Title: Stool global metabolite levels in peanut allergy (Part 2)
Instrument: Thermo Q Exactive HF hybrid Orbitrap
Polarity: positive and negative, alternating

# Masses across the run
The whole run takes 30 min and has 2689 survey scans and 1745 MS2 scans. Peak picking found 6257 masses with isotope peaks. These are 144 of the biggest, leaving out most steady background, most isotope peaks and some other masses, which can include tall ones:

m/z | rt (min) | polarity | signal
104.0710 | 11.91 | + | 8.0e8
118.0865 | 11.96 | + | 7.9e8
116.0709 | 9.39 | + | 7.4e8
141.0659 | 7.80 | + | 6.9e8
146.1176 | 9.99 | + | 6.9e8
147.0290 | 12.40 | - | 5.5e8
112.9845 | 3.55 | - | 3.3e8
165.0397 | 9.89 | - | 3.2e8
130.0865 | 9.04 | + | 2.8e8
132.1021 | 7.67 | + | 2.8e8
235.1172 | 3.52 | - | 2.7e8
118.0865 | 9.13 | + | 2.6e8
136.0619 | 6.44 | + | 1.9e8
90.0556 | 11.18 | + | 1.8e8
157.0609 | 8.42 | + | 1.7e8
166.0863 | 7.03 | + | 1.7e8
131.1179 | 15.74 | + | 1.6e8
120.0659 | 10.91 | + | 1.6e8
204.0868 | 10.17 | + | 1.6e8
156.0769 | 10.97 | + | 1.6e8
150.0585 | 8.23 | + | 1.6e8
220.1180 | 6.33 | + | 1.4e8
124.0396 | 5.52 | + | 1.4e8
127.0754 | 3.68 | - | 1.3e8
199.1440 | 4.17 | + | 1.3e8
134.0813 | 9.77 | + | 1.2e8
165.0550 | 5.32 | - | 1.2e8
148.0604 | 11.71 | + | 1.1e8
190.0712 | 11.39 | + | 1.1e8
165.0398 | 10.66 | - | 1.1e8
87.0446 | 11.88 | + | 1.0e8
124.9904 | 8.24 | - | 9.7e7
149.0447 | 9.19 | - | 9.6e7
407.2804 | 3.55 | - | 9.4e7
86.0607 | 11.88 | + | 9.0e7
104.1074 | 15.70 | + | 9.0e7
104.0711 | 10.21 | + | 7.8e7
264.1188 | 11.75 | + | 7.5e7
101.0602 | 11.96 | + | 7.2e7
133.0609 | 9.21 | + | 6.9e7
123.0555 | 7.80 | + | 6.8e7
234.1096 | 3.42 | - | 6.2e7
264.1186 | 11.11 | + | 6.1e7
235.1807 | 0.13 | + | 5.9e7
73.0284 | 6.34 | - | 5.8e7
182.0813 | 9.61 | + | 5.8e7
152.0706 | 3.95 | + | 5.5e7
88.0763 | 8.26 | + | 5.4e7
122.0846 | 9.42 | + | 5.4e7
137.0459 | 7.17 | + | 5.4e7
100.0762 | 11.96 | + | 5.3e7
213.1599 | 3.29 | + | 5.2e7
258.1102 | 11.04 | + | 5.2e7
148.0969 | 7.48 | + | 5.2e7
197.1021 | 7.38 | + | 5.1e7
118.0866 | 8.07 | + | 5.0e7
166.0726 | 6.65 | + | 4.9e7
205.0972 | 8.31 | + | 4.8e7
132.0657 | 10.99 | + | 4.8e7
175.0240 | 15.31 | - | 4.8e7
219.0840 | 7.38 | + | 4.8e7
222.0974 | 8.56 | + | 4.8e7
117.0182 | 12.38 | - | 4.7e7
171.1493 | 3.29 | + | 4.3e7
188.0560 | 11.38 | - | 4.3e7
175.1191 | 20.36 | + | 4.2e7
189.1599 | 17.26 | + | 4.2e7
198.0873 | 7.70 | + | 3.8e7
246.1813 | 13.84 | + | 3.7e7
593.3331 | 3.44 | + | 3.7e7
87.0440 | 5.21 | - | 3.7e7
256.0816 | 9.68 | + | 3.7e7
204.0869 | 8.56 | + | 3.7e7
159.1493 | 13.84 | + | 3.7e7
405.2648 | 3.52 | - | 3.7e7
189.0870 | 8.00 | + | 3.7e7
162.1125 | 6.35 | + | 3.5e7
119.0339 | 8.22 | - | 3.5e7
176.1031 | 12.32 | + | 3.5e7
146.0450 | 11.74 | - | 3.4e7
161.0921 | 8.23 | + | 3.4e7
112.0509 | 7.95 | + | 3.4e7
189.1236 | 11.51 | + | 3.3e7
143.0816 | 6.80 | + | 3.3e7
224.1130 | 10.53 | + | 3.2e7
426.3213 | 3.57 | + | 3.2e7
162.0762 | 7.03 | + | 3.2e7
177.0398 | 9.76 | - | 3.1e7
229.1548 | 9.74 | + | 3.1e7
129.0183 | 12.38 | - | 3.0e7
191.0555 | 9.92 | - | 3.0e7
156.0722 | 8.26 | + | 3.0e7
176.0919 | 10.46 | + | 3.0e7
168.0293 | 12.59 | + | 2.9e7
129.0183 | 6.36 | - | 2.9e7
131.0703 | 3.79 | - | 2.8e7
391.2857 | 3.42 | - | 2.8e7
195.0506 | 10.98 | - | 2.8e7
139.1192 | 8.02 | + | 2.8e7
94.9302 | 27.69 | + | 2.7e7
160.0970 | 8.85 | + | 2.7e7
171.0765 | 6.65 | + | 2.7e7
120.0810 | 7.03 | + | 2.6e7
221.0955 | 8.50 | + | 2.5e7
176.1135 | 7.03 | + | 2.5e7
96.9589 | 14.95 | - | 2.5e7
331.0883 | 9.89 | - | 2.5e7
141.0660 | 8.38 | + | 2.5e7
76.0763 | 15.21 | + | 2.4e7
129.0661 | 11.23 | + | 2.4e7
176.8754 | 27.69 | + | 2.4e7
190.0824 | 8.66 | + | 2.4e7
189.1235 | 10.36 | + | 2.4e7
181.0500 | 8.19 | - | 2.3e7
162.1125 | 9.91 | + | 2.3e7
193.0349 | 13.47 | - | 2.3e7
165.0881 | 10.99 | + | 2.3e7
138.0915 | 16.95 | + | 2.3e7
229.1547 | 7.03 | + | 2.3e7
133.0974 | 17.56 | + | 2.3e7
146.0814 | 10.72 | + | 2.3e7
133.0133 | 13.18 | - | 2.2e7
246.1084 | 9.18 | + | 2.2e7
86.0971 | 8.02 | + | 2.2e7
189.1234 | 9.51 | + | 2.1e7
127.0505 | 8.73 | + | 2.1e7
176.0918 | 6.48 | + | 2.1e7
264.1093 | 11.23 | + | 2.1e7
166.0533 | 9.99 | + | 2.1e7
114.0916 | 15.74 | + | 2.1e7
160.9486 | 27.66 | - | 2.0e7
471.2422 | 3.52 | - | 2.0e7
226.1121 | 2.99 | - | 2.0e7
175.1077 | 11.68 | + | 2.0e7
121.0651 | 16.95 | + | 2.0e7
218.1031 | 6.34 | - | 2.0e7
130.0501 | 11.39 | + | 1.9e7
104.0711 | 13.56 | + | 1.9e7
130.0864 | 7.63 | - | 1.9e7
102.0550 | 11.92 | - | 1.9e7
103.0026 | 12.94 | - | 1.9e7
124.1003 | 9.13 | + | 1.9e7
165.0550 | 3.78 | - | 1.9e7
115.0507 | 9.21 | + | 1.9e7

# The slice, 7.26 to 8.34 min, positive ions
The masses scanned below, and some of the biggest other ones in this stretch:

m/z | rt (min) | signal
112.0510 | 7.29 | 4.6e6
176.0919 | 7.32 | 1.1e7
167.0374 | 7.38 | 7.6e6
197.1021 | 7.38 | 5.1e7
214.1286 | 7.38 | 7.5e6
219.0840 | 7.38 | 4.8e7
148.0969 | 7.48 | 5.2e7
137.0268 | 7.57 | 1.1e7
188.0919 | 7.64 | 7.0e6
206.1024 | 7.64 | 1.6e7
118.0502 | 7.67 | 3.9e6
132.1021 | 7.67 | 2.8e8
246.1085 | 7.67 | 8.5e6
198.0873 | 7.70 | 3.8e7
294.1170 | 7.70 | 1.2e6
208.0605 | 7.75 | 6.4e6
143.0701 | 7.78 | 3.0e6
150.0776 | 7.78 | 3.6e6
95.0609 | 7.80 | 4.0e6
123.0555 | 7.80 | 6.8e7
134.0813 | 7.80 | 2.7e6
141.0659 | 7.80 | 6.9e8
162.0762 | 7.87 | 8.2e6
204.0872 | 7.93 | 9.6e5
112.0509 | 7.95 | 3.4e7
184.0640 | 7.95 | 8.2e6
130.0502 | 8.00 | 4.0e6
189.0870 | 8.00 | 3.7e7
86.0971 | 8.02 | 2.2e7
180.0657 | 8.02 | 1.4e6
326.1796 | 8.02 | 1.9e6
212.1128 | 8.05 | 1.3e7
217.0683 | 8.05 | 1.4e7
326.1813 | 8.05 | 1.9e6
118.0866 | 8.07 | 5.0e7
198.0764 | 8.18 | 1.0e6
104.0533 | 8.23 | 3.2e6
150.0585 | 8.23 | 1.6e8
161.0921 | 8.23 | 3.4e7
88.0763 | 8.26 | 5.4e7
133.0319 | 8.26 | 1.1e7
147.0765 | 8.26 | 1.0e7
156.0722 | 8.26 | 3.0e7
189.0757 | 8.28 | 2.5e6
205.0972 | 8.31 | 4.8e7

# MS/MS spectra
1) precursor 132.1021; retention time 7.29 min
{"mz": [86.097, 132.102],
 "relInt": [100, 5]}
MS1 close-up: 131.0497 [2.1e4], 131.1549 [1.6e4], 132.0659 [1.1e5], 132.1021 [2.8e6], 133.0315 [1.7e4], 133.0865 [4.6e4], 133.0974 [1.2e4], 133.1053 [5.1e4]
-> Tentatively Isoleucine, CCC(C)C(N)C(=O)O or a related isomer (C6H13NO2, [M+H]+). Estimated probability 0.53. Class: Carboxylic acids and derivatives.
Possible structures for C6H13NO2 [M+H]+ (probability):
  Isoleucine, CCC(C)C(N)C(=O)O 0.26
  Leucine, CC(C)CC(N)C(=O)O 0.09
  Norleucine, CCCCC(N)C(=O)O 0.03
  not listed 0.62
Assigned peaks:
  86.097: C5H12N+ (loss of CH2O2)
  132.102: C6H14NO2+ (precursor)

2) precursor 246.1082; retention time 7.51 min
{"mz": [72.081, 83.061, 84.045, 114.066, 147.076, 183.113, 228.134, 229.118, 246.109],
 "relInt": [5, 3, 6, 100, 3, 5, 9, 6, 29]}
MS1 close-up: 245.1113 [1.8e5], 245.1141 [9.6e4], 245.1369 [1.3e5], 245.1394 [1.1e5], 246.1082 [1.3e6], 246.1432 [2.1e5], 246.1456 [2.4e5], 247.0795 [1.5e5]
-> C9H16N3O5+; most likely C9H15N3O5 as [M+H]+. No structure assigned. Estimated probability 0.85.
Assigned peaks:
  72.081: C4H10N+
  84.045: C4H6NO+
  114.066: C4H8N3O+
  246.109: C9H16N3O5+ (precursor)

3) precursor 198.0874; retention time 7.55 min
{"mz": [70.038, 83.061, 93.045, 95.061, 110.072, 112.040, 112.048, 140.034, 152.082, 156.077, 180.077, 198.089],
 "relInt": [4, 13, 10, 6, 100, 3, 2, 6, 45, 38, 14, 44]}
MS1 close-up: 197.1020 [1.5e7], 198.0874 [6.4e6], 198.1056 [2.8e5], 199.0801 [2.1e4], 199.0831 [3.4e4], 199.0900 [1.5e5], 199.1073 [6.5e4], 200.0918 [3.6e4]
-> C8H11N3O3, seen as [M+H]+. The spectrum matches N-Acetylhistidine, CC(=O)NC(Cc1cnc[nH]1)C(=O)O (MSI level 2). (Organic acids and derivatives > Carboxylic acids and derivatives).
Assigned peaks:
  83.061: C4H7N2+ from *Cc1cnc[nH]1
  93.045: C5H5N2+
  95.061: C5H7N2+
  110.072: C5H8N3+ histidine immonium
  152.082: C7H10N3O+ (loss of CH2O2)
  156.077: C6H10N3O2+ (loss of C2H2O)
  180.077: C8H10N3O2+ (loss of H2O)
  198.089: C8H12N3O3+ (precursor)

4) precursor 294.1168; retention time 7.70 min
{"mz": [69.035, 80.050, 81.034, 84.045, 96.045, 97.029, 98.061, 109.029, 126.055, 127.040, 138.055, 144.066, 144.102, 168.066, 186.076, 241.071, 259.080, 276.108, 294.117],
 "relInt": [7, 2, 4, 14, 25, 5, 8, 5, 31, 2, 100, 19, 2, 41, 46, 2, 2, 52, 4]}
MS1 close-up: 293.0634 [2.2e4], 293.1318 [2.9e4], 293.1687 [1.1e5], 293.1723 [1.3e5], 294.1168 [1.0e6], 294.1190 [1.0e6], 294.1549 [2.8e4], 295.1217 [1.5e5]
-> [M+H]+, C11H19NO8, CC(=O)NC1C(O)OC(CO)C(O)C1OC(C)C(=O)O, N-Acetylmuramic Acid [level 2]. Compound class: Organooxygen compounds.
Assigned peaks:
  80.050: C5H6N+
  81.034: C5H5O+
  84.045: C4H6NO+
  96.045: C5H6NO+
  97.029: C5H5O2+
  98.061: C5H8NO+
  109.029: C6H5O2+
  126.055: C6H8NO2+
  127.040: C6H7O3+
  138.055: C7H8NO2+
  144.066: C6H10NO3+
  168.066: C8H10NO3+
  186.076: C8H12NO4+
  276.108: C11H18NO7+ (loss of H2O)
  294.117: C11H20NO8+ (precursor)

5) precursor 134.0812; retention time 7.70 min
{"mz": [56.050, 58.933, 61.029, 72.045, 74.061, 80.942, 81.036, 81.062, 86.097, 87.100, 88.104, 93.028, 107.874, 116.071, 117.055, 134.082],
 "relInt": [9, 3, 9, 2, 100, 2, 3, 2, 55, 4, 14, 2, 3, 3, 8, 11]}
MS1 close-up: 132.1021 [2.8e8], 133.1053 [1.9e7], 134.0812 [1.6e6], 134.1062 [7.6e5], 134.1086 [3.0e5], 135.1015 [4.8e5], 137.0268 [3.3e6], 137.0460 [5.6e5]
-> C5H12NO3+; most likely C5H11NO3 as [M+H]+. No structure assigned. Estimated probability 0.92. Class: Carboxylic acids and derivatives.
Possible structures for C5H11NO3 [M+H]+ (probability):
  methyl (2S,3S)-2-amino-3-hydroxybutanoate, COC(=O)C(N)C(C)O 0.23
  not listed 0.77
Assigned peaks:
  56.050: C3H6N+ (loss of C2H6O3)
  61.029: C2H5O2+ (loss of C3H7NO)
  74.061: C3H8NO+ (loss of C2H4O2)
  117.055: C5H9O3+ (loss of NH3)
  134.082: C5H12NO3+ (precursor)

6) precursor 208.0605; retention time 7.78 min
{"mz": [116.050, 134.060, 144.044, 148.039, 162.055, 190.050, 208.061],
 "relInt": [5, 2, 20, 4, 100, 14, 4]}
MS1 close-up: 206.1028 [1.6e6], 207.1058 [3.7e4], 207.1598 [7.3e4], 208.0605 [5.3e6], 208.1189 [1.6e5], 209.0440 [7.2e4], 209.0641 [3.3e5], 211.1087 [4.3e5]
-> C10H10NO4+; most likely C10H9NO4 as [M+H]+. No structure assigned. Estimated probability 0.97. Class: Indoles and derivatives.
Possible structures for C10H9NO4 [M+H]+ (probability):
  2-(7-hydroxy-2-oxo-1,3-dihydroindol-3-yl)acetic acid, O=C(O)CC1C(=O)Nc2c(O)cccc21 0.14
  2-(6-hydroxy-2-oxo-1,3-dihydroindol-3-yl)acetic acid, O=C(O)CC1C(=O)Nc2cc(O)ccc21 0.05
  2-(5-hydroxy-2-oxo-1,3-dihydroindol-3-yl)acetic acid, O=C(O)CC1C(=O)Nc2ccc(O)cc21 (in silico) 0.03
  not listed 0.78
Assigned peaks:
  116.050: C8H6N+ (loss of C2H4O4)
  144.044: C9H6NO+ (loss of CH2O2 + H2O)
  148.039: C8H6NO2+ (loss of C2H4O2)
  162.055: C9H8NO2+ (loss of CH2O2)
  190.050: C10H8NO3+ (loss of H2O)
  208.061: C10H10NO4+ (precursor)

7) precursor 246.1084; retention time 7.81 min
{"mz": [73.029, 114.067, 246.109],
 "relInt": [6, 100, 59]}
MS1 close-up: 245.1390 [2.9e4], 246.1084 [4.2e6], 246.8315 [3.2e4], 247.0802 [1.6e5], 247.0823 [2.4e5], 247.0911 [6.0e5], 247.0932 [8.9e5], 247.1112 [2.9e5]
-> C9H16N3O5+; most likely C9H15N3O5 as [M+H]+. No structure assigned. Estimated probability 0.88.
Assigned peaks:
  73.029: C3H5O2+
  114.067: C4H8N3O+
  246.109: C9H16N3O5+ (precursor)

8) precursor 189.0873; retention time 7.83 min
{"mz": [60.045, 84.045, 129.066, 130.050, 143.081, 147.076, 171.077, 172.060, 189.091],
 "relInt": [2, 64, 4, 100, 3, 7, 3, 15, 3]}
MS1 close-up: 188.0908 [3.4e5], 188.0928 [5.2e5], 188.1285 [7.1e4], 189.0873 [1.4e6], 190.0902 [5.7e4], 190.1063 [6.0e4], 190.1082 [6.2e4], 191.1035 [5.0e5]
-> [M+H]+ of Aceglutamide (C7H12N2O4); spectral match. CC(=O)NC(CCC(N)=O)C(=O)O. (Organic acids and derivatives / Carboxylic acids and derivatives).
Assigned peaks:
  60.045: C2H6NO+
  84.045: C4H6NO+
  129.066: C5H9N2O2+ (loss of C2H4O2)
  130.050: C5H8NO3+ (loss of C2H5NO)
  143.081: C6H11N2O2+ (loss of CH2O2)
  147.076: C5H11N2O3+ (loss of C2H2O)
  171.077: C7H11N2O3+ (loss of H2O)
  172.060: C7H10NO4+ (loss of NH3)

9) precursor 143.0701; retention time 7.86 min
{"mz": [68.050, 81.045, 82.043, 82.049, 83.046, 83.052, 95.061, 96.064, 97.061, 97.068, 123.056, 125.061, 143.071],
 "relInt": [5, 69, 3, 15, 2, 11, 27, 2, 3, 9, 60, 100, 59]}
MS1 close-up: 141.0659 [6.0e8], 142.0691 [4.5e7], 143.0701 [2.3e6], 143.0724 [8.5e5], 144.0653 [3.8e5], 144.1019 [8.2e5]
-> Best ion formula, uncertain: C7H11O3+. Possibly formed in the source. Some main peaks are unassigned, so the spectrum may be mixed.

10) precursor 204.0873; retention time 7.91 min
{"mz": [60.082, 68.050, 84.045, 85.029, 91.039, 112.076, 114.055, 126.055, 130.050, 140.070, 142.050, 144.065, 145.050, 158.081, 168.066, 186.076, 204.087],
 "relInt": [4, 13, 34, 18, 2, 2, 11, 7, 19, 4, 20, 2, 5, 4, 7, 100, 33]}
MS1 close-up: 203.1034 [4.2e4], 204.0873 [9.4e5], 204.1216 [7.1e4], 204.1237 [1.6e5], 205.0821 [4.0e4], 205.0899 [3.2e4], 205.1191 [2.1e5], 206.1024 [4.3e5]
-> The ion is C8H14NO5+. Estimated probability 1.00. Class: Carboxylic acids and derivatives.
Assigned peaks:
  60.082: C3H10N+
  68.050: C4H6N+
  84.045: C4H6NO+
  85.029: C4H5O2+
  114.055: C5H8NO2+ (loss of C3H6O3)
  126.055: C6H8NO2+ (loss of C2H6O3)
  130.050: C5H8NO3+ (loss of C3H6O2)
  140.070: C7H10NO2+ (loss of CH2O2 + H2O)
  142.050: C6H8NO3+ (loss of C2H6O2)
  145.050: C6H9O4+ (loss of C2H5NO)
  168.066: C8H10NO3+ (loss of 2 H2O)
  186.076: C8H12NO4+ (loss of H2O)
  204.087: C8H14NO5+ (precursor)

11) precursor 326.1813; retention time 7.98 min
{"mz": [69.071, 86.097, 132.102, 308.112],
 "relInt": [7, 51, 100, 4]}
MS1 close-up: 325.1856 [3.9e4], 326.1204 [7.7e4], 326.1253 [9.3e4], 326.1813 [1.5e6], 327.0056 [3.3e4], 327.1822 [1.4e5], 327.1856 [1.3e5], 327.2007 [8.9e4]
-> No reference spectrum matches. Candidate ion formulas, none certain: C13H28NO8+ 0.76. By mass alone: 132.102 C6H14NO2+, 86.097 C5H12N+, 69.071 C5H9+. Possible markers: 86.097 (leucine or isoleucine immonium).

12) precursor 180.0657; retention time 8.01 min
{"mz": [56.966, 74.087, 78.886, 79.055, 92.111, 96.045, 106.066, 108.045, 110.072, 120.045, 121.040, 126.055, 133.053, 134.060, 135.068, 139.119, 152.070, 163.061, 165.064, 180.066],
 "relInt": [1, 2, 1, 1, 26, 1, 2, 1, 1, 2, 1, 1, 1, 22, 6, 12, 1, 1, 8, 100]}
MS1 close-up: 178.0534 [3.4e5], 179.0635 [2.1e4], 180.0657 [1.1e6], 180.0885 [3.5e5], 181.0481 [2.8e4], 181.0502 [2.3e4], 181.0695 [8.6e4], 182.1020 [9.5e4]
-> C9H10NO3+; most likely C9H9NO3 as [M+H]+. No structure assigned.

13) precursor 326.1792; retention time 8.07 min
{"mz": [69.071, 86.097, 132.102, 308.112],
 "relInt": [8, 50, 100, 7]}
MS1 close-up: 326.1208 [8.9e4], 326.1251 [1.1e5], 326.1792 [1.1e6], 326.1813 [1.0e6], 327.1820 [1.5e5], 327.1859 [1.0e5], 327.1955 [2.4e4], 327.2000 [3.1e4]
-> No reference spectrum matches. Candidate ion formulas, none certain: C17H28NO3S+ 0.68. The first would be C17H27NO3S as [M+H]+. Under C17H28NO3S+: fragments: 132.102 C6H14NO2+, 86.097 C5H12N+, 69.071 C5H9+. The spectrum may be mixed.

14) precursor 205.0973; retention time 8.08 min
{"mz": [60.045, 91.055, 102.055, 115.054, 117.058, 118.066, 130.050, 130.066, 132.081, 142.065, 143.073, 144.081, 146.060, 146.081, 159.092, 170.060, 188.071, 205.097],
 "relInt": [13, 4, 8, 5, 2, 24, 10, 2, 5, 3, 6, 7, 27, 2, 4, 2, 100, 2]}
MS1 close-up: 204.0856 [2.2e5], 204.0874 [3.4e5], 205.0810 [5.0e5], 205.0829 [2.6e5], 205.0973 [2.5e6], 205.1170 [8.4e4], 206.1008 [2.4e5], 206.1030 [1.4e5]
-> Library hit: Tryptophan; C11H12N2O2; [M+H]+; NC(Cc1c[nH]c2ccccc12)C(=O)O. The spectrum does not separate it from O=C(O)CNCc1c[nH]c2ccccc12. Class: Indoles and derivatives.
Assigned peaks:
  91.055: C7H7+
  115.054: C9H7+ (loss of C2H6N2O2)
  118.066: C8H8N+ (loss of C3H5NO2)
  130.066: C9H8N+ (loss of C2H5NO2)
  132.081: C9H10N+ (loss of C2H3NO2)
  142.065: C10H8N+ (loss of CH5NO2)
  144.081: C10H10N+ (loss of CH3NO2)
  146.060: C9H8NO+ (loss of C2H5NO)
  159.092: C10H11N2+ (loss of CH2O2)
  170.060: C11H8NO+ (loss of H2O + NH3)
  188.071: C11H10NO2+ (loss of NH3)
  205.097: C11H13N2O2+ (precursor)

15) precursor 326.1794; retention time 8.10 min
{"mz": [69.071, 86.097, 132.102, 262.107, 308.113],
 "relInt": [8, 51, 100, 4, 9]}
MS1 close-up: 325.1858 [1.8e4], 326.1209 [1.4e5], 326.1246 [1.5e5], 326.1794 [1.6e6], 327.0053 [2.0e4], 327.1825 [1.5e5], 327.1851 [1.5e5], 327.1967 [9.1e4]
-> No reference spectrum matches. Candidate ion formulas, none certain: C17H28NO3S+ 0.48. By mass alone: 132.102 C6H14NO2+, 86.097 C5H12N+, 69.071 C5H9+. Possible markers: 86.097 (leucine or isoleucine immonium).

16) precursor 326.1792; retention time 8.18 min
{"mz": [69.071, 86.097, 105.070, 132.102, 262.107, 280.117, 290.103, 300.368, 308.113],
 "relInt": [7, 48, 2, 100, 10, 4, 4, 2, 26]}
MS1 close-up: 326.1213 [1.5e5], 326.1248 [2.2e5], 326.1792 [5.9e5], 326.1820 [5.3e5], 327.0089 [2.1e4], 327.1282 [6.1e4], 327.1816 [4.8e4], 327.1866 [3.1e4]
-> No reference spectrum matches. Candidate ion formulas, none certain: C17H28NO3S+ 0.38. By mass alone: 132.102 C6H14NO2+, 86.097 C5H12N+, 69.071 C5H9+. Possible markers: 86.097 (leucine or isoleucine immonium). The spectrum may be mixed.

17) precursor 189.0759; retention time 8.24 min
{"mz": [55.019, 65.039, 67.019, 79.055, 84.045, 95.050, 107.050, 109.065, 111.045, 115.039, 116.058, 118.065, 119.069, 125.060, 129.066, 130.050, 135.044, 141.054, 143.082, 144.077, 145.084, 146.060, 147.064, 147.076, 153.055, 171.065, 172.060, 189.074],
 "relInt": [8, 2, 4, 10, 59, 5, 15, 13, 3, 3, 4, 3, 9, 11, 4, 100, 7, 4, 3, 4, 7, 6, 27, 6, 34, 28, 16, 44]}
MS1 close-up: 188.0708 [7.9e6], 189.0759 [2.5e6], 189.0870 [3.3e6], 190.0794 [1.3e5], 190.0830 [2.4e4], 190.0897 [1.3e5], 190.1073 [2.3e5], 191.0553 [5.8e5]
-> Best ion formula, uncertain: C8H13O5+. Some main peaks are unassigned, so the spectrum may be mixed. The spectrum may be mixed.

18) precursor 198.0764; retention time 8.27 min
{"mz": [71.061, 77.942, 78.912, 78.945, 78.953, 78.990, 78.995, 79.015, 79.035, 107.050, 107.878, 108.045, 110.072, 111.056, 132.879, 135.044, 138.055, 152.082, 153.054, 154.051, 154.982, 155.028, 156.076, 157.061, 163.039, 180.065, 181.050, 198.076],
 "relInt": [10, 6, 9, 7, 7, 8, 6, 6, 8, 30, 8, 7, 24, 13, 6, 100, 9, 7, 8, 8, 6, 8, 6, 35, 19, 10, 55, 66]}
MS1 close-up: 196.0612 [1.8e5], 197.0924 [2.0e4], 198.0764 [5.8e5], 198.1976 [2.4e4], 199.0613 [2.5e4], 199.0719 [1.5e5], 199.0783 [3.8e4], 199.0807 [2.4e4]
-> The ion is C9H12NO4+. Estimated probability 0.97.
Assigned peaks:
  107.050: C7H7O+ (loss of C2H5NO3)
  108.045: C6H6NO+ (loss of C3H6O3)
  135.044: C8H7O2+ (loss of CH5NO2)
  138.055: C7H8NO2+ (loss of C2H4O2)
  153.054: C8H9O3+ (loss of CH3NO)
  154.051: C7H8NO3+ (loss of C2H4O)
  163.039: C9H7O3+ (loss of H2O + NH3)
  180.065: C9H10NO3+ (loss of H2O)
  181.050: C9H9O4+ (loss of NH3)
  198.076: C9H12NO4+ (precursor)

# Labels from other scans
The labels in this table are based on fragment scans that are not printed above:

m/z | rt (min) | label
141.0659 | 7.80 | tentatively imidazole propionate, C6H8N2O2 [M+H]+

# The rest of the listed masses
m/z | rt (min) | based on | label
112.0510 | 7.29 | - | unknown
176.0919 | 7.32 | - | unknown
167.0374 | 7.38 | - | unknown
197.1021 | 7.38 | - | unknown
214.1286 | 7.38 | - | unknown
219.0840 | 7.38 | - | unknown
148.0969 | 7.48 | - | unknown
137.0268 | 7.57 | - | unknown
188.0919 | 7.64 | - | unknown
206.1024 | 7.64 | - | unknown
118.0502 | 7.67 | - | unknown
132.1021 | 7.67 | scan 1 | tentatively Isoleucine or an isomer, C6H13NO2 [M+H]+
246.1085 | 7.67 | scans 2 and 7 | probably C9H15N3O5 [M+H]+
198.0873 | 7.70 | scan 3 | putatively N-Acetylhistidine, C8H11N3O3 [M+H]+
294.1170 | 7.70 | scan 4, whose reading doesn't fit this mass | unknown
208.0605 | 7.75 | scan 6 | probably C10H9NO4 [M+H]+
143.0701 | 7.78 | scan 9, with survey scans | probably an isotope peak of 141.0659, and not the ion that its scan alone suggests
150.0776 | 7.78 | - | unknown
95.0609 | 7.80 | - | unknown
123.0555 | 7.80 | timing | probably [M+H-H2O]+ of the molecule that gives 141.0659 (tentatively imidazole propionate)
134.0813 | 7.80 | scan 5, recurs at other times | probably C5H11NO3 [M+H]+ (perhaps background, or a peak's tail)
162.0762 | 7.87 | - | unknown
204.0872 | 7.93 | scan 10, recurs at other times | C8H14NO5+ (perhaps background, or a peak's tail)
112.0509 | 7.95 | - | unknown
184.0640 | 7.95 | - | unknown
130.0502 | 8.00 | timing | probably an in-source fragment of the molecule that gives 189.0870 (putatively Aceglutamide)
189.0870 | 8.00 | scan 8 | putatively Aceglutamide, C7H12N2O4 [M+H]+
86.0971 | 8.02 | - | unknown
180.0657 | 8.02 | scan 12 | probably C9H9NO3 [M+H]+
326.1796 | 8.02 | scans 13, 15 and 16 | unknown
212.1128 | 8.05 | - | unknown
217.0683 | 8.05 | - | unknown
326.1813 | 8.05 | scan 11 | unknown
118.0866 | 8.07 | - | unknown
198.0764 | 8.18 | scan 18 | C9H12NO4+
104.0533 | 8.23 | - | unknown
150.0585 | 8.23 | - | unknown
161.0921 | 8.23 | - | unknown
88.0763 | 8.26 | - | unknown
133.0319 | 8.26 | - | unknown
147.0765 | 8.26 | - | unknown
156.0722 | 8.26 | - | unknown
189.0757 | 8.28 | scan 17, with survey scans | probably an isotope peak of 188.0707, and not the ion that its scan alone suggests
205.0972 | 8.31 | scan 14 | putatively Tryptophan or an isomer, C11H12N2O2 [M+H]+

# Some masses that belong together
- At 7.80 min, 2 masses probably come from one molecule, tentatively imidazole propionate (C6H8N2O2): 141.0659 [M+H]+ and 123.0555 [M+H-H2O]+.
- At 8.00 min, 2 masses probably come from one molecule, putatively Aceglutamide (C7H12N2O4): 189.0870 [M+H]+ and 130.0502 fragment.